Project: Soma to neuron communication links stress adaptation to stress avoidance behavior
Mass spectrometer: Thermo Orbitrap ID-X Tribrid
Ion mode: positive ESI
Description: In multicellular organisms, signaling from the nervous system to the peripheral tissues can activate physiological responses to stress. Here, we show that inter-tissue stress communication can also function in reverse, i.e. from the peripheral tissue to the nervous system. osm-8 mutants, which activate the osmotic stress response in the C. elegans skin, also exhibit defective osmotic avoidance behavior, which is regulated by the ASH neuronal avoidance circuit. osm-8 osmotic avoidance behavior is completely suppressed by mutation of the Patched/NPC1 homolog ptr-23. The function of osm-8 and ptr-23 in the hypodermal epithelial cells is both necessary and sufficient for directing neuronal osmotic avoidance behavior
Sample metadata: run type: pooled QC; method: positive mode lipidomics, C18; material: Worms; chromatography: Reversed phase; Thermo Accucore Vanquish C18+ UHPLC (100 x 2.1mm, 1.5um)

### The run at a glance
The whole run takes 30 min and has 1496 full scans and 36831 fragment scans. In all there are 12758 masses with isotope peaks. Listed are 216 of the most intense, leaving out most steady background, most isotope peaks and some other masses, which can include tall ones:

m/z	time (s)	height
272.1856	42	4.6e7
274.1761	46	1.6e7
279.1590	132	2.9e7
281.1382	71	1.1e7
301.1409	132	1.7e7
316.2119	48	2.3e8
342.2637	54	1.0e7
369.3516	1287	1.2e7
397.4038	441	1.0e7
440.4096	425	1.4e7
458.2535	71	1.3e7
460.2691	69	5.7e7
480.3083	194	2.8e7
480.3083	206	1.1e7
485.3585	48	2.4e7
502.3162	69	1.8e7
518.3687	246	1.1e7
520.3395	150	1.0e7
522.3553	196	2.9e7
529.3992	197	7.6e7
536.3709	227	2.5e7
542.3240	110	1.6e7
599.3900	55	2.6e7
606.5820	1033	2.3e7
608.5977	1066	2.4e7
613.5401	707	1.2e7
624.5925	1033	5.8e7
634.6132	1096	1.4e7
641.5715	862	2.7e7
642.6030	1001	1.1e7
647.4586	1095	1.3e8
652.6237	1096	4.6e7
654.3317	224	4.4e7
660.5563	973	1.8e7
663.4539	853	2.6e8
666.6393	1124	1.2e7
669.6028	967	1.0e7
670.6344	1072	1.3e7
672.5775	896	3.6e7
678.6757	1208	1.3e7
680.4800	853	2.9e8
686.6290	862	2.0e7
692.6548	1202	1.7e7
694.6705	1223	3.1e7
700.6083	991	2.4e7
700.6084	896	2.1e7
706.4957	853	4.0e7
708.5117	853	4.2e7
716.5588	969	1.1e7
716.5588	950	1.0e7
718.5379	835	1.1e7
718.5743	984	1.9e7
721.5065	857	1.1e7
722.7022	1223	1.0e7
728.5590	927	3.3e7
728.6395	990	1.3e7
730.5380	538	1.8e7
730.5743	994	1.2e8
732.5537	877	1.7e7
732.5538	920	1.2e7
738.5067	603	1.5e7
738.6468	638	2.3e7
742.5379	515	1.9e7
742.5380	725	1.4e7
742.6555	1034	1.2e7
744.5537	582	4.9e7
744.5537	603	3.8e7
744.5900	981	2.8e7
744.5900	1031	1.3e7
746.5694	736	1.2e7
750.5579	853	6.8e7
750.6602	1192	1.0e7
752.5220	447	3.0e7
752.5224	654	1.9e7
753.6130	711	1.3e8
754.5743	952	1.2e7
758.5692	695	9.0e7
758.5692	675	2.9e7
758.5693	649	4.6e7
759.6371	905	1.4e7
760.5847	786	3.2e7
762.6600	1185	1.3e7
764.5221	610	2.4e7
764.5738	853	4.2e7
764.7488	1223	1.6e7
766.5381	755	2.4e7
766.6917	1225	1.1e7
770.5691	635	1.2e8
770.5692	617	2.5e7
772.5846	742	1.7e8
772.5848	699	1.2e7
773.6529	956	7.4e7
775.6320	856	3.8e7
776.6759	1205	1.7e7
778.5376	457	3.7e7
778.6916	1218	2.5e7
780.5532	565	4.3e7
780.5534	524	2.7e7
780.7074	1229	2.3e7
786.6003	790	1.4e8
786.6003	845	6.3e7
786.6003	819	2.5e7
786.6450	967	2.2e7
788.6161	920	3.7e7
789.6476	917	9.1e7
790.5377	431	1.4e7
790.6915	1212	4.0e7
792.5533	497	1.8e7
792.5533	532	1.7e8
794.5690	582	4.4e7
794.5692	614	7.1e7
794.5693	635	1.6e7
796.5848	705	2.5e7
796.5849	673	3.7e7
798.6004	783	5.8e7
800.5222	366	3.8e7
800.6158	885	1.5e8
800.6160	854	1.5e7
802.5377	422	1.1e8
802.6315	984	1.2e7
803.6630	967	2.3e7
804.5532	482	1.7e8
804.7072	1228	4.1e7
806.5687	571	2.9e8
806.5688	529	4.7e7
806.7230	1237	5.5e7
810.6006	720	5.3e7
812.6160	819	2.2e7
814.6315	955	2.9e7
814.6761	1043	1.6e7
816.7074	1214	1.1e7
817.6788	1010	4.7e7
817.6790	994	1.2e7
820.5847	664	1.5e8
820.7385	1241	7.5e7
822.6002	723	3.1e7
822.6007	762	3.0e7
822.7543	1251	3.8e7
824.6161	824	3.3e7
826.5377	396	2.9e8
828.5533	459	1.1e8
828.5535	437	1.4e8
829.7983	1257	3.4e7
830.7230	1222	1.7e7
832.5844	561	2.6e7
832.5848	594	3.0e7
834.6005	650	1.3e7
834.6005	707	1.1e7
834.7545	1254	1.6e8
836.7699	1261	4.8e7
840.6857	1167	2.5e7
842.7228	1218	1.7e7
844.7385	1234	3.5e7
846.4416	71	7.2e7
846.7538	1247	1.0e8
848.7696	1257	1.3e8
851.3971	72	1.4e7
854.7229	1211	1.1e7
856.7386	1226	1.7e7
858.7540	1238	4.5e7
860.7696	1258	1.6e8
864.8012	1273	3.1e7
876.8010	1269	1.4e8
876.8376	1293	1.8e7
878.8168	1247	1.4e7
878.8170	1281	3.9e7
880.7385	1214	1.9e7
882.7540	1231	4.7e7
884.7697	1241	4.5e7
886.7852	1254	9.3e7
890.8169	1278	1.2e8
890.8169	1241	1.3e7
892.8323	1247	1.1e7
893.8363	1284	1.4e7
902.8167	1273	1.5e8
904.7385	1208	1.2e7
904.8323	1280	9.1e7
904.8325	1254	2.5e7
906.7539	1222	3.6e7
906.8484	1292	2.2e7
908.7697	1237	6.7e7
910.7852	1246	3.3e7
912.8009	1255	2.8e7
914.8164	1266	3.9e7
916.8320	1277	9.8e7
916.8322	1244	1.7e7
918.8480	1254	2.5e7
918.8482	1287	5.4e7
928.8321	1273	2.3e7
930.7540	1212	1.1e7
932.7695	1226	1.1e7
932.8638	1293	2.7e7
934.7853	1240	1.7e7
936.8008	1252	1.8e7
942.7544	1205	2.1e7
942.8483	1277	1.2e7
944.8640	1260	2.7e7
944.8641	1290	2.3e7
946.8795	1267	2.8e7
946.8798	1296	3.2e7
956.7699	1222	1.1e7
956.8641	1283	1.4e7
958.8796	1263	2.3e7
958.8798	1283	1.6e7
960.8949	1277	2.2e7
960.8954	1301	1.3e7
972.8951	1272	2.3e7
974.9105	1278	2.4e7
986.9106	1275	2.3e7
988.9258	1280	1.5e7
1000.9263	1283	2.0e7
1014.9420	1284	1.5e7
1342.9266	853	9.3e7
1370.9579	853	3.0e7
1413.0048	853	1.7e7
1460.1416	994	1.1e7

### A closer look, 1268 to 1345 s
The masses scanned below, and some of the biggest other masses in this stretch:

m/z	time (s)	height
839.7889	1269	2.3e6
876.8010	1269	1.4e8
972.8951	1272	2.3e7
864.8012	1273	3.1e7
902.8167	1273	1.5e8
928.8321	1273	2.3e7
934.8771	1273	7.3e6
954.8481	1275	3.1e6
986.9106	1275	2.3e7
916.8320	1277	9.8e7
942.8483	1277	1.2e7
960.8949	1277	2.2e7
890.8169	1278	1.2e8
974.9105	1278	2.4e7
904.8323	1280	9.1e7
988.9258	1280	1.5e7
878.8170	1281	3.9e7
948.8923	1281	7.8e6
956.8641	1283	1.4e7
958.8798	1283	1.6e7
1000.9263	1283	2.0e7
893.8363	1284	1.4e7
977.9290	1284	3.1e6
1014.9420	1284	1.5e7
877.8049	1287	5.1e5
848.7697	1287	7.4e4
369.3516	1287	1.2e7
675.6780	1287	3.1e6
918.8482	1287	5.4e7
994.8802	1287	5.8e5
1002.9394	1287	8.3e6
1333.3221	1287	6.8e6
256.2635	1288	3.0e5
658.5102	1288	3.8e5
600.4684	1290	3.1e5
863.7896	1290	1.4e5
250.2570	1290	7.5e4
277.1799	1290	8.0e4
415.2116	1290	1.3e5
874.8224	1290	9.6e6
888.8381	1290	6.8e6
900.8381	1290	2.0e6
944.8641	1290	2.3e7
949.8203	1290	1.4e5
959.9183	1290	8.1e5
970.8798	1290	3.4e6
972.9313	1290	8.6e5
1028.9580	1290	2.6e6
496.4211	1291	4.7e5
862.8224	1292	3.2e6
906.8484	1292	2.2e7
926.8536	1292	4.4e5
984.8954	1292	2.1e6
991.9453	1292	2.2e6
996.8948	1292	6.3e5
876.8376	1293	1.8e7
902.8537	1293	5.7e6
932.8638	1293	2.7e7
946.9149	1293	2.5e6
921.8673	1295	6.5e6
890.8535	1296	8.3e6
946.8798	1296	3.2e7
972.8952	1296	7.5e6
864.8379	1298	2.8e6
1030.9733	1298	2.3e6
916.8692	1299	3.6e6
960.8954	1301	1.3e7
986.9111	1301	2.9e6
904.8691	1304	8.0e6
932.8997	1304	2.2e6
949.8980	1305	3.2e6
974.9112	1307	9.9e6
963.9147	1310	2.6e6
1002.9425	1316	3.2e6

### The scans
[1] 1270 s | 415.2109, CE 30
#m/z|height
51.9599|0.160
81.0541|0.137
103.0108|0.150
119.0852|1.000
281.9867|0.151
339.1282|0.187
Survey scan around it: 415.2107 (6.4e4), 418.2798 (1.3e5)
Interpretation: Tentative composition C24H31O6+. This scan alone may not settle the call.
Peak assignments: 119.0852: C9H11+
Ranked candidates: Schizandrin, COc1cc2c(c(OC)c1OC)-c1c(cc(OC)c(OC)c1OC)CC(C)(O)C(C)C2 as [M+H-H2O]+, p=21%; Dimethyldibenzylidene sorbitol, Cc1ccc(C2OC3COC(c4ccc(C)c(C)c4)OC3C(C(O)CO)O2)cc1C as [M+H]+, p=5%; other, p=74%

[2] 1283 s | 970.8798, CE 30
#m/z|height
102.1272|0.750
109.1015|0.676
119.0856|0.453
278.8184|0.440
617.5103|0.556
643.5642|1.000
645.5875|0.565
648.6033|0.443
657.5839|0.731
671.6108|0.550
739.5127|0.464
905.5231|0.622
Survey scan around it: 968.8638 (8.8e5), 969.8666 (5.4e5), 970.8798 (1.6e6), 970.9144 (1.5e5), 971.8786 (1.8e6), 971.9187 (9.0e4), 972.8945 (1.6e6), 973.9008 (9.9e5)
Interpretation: Ion formula C62H116NO6+; adduct and structure open. Likely class: Glycerolipids.
Peak assignments: 109.1015: C8H13+; 119.0856: C9H11+; 643.5642: C42H75O4+

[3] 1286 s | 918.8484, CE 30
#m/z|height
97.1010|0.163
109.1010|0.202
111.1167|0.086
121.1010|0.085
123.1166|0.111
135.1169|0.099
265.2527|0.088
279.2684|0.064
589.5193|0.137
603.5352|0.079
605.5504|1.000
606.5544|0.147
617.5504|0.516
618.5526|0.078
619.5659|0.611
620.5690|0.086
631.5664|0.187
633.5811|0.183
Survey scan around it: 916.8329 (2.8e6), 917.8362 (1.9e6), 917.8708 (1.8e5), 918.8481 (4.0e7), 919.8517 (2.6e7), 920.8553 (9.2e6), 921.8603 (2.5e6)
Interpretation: [M+NH4]+ of TG 55:2, C58H108O6 (rule-based lipid annotation).
Peak assignments: 97.1010: C7H13+; 109.1010: C8H13+; 111.1167: C8H15+; 121.1010: C9H13+; 123.1166: C9H15+; 135.1169: C10H15+; 265.2527: C18H33O+; 279.2684: C19H35O+; 589.5193: C38H69O4+; 603.5352: C39H71O4+; 605.5504: C39H73O4+; 617.5504: C40H73O4+; 619.5659: C40H75O4+; 631.5664: C41H75O4+; 633.5811: C41H77O4+

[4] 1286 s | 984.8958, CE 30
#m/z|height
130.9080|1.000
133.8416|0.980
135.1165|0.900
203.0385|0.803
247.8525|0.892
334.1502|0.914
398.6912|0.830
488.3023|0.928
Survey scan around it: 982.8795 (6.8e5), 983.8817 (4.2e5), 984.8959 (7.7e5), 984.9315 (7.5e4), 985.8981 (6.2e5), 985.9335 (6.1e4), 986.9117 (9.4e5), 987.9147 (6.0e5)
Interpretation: Tentative composition C63H118NO6+. Much of the strong signal is not assigned to this ion.

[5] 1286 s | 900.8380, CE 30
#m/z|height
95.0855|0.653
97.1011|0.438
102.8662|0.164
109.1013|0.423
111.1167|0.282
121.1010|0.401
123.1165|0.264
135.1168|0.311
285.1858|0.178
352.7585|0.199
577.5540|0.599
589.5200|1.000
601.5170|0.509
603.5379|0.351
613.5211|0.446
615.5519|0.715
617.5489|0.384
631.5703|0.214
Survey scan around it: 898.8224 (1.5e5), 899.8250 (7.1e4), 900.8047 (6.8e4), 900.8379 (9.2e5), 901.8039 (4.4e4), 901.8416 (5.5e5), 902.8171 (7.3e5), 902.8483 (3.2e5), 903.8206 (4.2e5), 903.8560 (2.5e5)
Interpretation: Tentative composition C58H110NO5+. Likely class: Glycerolipids.
Peak assignments: 95.0855: C7H11+; 97.1011: C7H13+; 109.1013: C8H13+; 111.1167: C8H15+; 121.1010: C9H13+; 123.1165: C9H15+; 135.1168: C10H15+; 577.5540: C38H73O3+; 601.5170: C39H69O4+; 617.5489: C40H73O4+

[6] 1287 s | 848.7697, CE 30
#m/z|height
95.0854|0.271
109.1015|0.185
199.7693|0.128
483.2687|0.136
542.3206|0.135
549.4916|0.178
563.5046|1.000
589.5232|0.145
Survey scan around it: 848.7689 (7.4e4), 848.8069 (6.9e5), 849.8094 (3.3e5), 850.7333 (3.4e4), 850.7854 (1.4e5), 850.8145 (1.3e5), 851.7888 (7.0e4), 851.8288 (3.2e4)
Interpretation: Ion formula C53H102NO6+; adduct and structure open. The spectrum may be mixed.

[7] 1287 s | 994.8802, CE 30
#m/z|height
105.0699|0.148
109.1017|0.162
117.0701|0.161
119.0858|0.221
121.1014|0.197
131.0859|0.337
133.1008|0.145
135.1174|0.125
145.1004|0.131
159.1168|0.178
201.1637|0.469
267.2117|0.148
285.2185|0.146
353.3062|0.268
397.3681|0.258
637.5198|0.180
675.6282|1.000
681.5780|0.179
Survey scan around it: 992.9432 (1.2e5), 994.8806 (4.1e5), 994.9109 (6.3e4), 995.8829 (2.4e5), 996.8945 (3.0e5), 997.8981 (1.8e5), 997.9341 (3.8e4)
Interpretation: Ion formula C64H116NO6+; adduct and structure open. Likely class: Glycerolipids.
Peak assignments: 105.0699: C8H9+; 109.1017: C8H13+; 117.0701: C9H9+; 119.0858: C9H11+; 121.1014: C9H13+; 131.0859: C10H11+; 133.1008: C10H13+; 135.1174: C10H15+; 145.1004: C11H13+; 159.1168: C12H15+; 201.1637: C15H21+; 353.3062: C25H39N+•; 397.3681: C25H49O3+; 637.5198: C42H69O4+; 675.6282: C44H83O4+

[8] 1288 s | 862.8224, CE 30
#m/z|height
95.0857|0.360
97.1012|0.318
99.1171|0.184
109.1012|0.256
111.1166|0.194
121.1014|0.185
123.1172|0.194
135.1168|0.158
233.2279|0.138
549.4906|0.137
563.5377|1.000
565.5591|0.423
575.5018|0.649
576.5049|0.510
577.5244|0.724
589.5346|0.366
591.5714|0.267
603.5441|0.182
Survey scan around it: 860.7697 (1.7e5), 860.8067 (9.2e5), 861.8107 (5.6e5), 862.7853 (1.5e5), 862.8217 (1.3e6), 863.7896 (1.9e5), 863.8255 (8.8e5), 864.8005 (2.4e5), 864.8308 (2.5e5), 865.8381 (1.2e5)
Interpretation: Tentative composition C55H108NO5+. This scan alone may not settle the call.

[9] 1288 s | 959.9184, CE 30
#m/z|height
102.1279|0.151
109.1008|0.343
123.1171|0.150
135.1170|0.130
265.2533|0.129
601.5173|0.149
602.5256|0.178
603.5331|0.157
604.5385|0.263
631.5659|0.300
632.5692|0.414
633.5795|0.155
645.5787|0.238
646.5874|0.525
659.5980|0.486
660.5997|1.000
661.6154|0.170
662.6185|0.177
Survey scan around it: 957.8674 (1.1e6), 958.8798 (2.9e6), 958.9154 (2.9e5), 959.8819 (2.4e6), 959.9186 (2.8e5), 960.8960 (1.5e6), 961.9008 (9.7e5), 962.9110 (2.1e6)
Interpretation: Fragments with one fitting formula: 135.1170 C10H15+, 109.1008 C8H13+, 102.1279 C6H16N+. The spectrum may be mixed.

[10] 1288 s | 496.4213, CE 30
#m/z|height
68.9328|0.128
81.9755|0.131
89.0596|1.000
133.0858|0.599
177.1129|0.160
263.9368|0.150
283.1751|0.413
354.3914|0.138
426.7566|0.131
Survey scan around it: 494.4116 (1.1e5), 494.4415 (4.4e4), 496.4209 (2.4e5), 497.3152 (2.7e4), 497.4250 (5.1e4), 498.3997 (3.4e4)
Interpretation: C26H58NO7+; most likely C26H54O7 as [M+NH4]+. No structure assigned.
Peak assignments: 283.1751: C12H27O7+

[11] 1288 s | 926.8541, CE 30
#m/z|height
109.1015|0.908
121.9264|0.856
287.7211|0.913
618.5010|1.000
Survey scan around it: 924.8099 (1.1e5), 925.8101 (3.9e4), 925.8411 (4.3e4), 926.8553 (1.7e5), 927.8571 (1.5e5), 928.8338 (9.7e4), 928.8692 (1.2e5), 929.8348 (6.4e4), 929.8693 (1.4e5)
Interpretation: Tentative composition C60H112NO5+. This scan alone may not settle the call. Much of the strong signal is not assigned to this ion.

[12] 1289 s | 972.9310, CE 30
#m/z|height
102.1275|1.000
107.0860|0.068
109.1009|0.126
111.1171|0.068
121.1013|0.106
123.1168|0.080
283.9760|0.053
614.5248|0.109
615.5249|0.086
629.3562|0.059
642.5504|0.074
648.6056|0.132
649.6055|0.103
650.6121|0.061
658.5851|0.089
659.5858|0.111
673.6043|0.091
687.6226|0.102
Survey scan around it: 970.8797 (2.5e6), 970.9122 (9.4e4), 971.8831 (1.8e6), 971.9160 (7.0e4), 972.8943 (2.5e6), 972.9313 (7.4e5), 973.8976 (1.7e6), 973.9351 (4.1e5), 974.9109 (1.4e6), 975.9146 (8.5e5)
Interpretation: Fragments with one fitting formula: 123.1168 C9H15+, 121.1013 C9H13+, 109.1009 C8H13+, 102.1275 C6H16N+. The spectrum may be mixed.

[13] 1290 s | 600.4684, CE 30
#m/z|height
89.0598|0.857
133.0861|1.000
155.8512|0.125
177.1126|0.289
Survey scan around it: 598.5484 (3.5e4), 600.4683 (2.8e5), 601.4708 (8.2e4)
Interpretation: Likely Polidocanol, CCCCCCCCCCCCOCCOCCOCCOCCOCCOCCOCCOCCOCCO or a close isomer (C30H62O10, [M+NH4]+). Likely class: Organooxygen compounds.
Peak assignments: 89.0598: C4H9O2+; 133.0861: C6H13O3+; 177.1126: C8H17O4+

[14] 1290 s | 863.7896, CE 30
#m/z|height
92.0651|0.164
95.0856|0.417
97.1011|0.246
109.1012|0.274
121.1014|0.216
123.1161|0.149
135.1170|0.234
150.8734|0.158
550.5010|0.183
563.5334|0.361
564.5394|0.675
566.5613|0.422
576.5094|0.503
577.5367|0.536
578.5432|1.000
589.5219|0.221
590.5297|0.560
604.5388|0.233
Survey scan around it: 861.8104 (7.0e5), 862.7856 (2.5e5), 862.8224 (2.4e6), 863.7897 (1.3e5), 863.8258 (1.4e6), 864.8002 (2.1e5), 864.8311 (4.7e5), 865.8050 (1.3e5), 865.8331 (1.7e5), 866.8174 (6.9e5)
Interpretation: Tentative composition C54H104NO6+. The selected precursor is its M+1 isotope peak. The spectrum may be mixed.

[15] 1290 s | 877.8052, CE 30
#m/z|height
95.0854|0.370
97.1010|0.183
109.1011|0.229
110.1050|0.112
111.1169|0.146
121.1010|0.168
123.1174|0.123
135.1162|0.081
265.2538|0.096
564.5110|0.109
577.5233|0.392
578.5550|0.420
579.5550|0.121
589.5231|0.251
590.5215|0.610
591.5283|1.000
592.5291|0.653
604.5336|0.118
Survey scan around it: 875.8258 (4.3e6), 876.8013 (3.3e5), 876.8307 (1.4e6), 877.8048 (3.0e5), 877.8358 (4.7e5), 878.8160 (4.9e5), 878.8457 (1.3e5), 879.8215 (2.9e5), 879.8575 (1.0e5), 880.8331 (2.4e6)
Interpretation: Ion formula C55H106NO6+; adduct and structure open. The selected precursor is its M+1 isotope peak. The spectrum may be mixed.

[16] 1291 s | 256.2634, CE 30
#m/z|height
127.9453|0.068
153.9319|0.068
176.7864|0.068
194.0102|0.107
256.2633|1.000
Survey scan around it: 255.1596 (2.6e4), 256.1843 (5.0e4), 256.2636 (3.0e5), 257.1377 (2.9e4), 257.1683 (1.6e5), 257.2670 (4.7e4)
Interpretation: Tentative composition C16H34NO+. Possibly formed in the source.

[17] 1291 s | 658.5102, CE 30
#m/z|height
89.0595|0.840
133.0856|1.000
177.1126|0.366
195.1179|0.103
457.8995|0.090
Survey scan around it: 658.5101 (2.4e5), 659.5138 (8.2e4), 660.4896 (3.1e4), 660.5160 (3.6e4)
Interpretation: C33H72NO11+; most likely C33H68O11 as [M+NH4]+. No structure assigned. Likely class: Organooxygen compounds.
Peak assignments: 89.0595: C4H9O2+; 133.0856: C6H13O3+; 177.1126: C8H17O4+
Ranked candidates for C33H68O11 [M+NH4]+: C13-Alcohol-10-ethoxylate, CCCCCCCCCCCCCOCCOCCOCCOCCOCCOCCOCCOCCOCCOCCO, p=22%; other, p=78%

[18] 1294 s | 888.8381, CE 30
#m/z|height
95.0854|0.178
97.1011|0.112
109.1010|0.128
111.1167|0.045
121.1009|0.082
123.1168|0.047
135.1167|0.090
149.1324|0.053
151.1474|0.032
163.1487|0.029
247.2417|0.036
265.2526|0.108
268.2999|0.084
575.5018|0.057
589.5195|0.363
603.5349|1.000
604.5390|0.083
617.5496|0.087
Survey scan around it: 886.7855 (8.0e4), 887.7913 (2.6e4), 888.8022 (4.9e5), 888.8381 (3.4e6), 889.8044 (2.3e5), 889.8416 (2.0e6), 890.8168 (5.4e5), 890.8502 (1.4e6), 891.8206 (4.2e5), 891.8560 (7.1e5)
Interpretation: Tentative composition C57H110NO5+.
Peak assignments: 95.0854: C7H11+; 97.1011: C7H13+; 109.1010: C8H13+; 111.1167: C8H15+; 121.1009: C9H13+; 123.1168: C9H15+; 135.1167: C10H15+; 149.1324: C11H17+; 265.2526: C18H33O+; 268.2999: C18H38N+; 575.5018: C37H67O4+; 589.5195: C38H69O4+; 603.5349: C39H71O4+; 617.5496: C40H73O4+

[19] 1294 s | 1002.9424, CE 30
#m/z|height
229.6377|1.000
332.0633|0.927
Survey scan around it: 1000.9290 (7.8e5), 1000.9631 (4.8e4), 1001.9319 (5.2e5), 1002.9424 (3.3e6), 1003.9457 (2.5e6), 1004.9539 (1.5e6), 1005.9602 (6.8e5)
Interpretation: Tentative composition C64H124NO6+. This scan alone may not settle the call. Much of the strong signal is not assigned to this ion.

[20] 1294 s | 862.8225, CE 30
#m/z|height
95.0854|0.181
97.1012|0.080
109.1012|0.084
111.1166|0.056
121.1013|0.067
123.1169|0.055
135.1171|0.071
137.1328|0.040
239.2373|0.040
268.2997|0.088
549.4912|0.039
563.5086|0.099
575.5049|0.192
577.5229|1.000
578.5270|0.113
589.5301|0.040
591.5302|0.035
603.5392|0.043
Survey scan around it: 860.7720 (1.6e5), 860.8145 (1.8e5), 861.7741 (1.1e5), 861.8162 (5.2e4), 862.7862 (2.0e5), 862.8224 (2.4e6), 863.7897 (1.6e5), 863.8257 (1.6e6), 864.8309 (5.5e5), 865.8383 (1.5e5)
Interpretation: Ion formula C55H108NO5+; adduct and structure open.

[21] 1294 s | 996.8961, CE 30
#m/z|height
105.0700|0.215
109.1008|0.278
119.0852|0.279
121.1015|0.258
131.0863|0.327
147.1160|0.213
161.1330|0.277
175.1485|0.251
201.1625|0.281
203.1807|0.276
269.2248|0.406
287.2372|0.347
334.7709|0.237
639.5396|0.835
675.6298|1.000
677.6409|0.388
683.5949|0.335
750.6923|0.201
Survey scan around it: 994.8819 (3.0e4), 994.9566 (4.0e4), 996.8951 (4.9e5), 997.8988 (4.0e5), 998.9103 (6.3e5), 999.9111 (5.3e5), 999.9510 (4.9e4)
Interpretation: Ion formula C64H118NO6+; adduct and structure open. Likely class: Glycerolipids.
Peak assignments: 105.0700: C8H9+; 109.1008: C8H13+; 119.0852: C9H11+; 121.1015: C9H13+; 131.0863: C10H11+; 147.1160: C11H15+; 161.1330: C12H17+; 175.1485: C13H19+; 201.1625: C15H21+; 287.2372: C20H31O+; 675.6298: C47H81NO+•; 683.5949: C45H79O4+

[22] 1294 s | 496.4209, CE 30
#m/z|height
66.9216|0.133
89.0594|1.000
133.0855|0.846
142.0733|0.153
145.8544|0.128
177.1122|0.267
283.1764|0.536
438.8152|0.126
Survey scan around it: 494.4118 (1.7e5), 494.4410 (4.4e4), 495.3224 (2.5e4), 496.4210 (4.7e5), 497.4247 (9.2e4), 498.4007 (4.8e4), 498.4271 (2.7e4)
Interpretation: C26H58NO7+; most likely C26H54O7 as [M+NH4]+. No structure assigned. Likely class: Organooxygen compounds.

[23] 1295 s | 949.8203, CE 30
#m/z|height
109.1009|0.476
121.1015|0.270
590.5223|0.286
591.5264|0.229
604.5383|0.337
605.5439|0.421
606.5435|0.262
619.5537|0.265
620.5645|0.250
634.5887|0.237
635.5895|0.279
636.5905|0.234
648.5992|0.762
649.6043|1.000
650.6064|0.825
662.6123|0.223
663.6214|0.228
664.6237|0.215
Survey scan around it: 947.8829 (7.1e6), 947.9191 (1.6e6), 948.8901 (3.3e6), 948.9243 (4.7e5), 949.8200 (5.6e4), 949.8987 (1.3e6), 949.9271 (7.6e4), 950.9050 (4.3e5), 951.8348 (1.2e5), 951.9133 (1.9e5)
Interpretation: Ion formula C60H110NaO6+; adduct and structure open. Another ion of the same compound would help confirm this. The spectrum may be mixed.

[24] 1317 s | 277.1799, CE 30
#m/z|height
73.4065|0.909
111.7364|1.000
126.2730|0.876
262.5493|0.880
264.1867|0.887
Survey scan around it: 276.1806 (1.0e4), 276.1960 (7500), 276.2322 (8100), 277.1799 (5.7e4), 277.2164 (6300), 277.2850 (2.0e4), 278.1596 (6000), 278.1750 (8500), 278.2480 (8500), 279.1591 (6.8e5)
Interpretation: Tentative composition C17H25O3+. Another ion of the same compound would help confirm this. Much of the strong signal is not assigned to this ion.

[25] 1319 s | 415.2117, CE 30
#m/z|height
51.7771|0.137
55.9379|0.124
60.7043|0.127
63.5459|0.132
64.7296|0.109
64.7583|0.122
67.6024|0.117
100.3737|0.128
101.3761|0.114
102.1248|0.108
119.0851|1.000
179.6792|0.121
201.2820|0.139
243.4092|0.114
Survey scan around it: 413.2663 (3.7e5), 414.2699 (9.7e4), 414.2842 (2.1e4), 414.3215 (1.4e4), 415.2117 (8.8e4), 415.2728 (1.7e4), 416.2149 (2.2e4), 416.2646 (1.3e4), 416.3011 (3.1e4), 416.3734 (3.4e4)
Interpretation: Tentative composition C24H31O6+. Much of the strong signal is not assigned to this ion.

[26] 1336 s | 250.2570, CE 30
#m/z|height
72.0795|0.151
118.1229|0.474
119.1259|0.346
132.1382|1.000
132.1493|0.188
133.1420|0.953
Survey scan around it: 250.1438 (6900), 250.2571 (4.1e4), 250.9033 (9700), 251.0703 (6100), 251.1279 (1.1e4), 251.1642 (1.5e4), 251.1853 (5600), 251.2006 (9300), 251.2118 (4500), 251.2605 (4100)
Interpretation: Not annotated.

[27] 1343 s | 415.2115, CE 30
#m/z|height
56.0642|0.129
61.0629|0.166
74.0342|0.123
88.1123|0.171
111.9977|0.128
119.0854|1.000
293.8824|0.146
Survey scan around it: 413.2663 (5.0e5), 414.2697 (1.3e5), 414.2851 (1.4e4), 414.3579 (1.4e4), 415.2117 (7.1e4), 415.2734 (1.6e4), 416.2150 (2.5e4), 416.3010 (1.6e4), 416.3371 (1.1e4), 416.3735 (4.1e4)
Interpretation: Tentative composition C24H31O6+.
Peak assignments: 119.0854: C9H11+
Ranked candidates for C24H32O7 [M+H-H2O]+: Schizandrin, COc1cc2c(c(OC)c1OC)-c1c(cc(OC)c(OC)c1OC)CC(C)(O)C(C)C2, p=29%; other, p=71%

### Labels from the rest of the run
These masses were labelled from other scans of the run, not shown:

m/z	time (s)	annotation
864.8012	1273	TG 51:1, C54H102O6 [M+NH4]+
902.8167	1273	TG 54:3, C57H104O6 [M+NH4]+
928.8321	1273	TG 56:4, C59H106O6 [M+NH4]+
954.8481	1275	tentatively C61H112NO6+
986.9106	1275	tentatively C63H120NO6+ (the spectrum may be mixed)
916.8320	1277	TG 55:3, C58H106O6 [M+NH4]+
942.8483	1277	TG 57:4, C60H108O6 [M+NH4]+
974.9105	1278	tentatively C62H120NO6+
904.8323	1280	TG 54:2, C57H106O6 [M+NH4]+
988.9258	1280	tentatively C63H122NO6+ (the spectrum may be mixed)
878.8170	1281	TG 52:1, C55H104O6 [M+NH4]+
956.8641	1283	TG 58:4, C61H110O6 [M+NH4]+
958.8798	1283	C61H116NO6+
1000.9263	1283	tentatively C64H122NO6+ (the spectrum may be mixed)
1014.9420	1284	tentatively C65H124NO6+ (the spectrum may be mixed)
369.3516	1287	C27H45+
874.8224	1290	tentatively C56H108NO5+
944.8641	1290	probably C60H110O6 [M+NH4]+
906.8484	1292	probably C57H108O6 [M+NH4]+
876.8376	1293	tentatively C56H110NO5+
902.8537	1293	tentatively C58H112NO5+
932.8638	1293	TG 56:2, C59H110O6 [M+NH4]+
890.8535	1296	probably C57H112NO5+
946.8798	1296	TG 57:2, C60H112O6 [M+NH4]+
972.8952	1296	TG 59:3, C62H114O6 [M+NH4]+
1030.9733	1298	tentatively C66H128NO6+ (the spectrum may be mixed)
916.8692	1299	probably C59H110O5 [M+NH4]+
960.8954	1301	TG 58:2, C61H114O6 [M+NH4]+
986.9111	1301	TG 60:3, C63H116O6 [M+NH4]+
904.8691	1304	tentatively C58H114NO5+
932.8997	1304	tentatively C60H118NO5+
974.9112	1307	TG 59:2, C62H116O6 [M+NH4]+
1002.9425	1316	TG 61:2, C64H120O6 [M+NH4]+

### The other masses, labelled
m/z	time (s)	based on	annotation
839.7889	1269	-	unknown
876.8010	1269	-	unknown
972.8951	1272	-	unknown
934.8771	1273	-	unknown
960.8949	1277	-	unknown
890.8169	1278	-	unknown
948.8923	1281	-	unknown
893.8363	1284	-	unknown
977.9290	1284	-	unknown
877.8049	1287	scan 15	perhaps an isotope peak of C55H106NO6+
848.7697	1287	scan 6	probably C53H102NO6+ (the spectrum may be mixed)
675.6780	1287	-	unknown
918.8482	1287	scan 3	TG 55:2, C58H108O6 [M+NH4]+
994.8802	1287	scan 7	C64H116NO6+
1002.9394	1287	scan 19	tentatively C64H124NO6+ (the spectrum may be mixed)
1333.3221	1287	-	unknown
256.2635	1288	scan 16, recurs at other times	tentatively C16H34NO+ (perhaps background, or a peak's tail)
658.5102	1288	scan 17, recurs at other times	probably C33H68O11 [M+NH4]+ (perhaps background, or a peak's tail)
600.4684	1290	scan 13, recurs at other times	likely Polidocanol or an isomer, C30H62O10 [M+NH4]+, usually a lab contaminant (perhaps background, or a peak's tail)
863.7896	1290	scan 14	perhaps an isotope peak of C54H104NO6+
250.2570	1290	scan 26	unknown
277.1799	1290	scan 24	tentatively C17H25O3+ (the spectrum may be mixed)
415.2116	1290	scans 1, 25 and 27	tentatively C24H31O6+
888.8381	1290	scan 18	tentatively C57H110NO5+
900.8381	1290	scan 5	tentatively C58H110NO5+
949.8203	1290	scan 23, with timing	probably [M+Na]+ of the molecule that gives 944.8641 (C60H110O6)
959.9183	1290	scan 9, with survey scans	probably an isotope peak of 958.9150
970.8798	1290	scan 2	C62H116NO6+
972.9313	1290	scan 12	unknown
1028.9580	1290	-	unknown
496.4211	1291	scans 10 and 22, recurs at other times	probably C26H54O7 [M+NH4]+ (perhaps background, or a peak's tail)
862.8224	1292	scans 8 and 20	tentatively C55H108NO5+
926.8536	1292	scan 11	tentatively C60H112NO5+ (the spectrum may be mixed)
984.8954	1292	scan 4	tentatively C63H118NO6+ (the spectrum may be mixed)
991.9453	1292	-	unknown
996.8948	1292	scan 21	C64H118NO6+
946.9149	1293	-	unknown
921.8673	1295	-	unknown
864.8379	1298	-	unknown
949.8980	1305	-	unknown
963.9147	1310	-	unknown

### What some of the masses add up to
- At 1290 s, 2 masses probably come from one molecule, C60H110O6: 944.8641 [M+NH4]+ and 949.8203 [M+Na]+.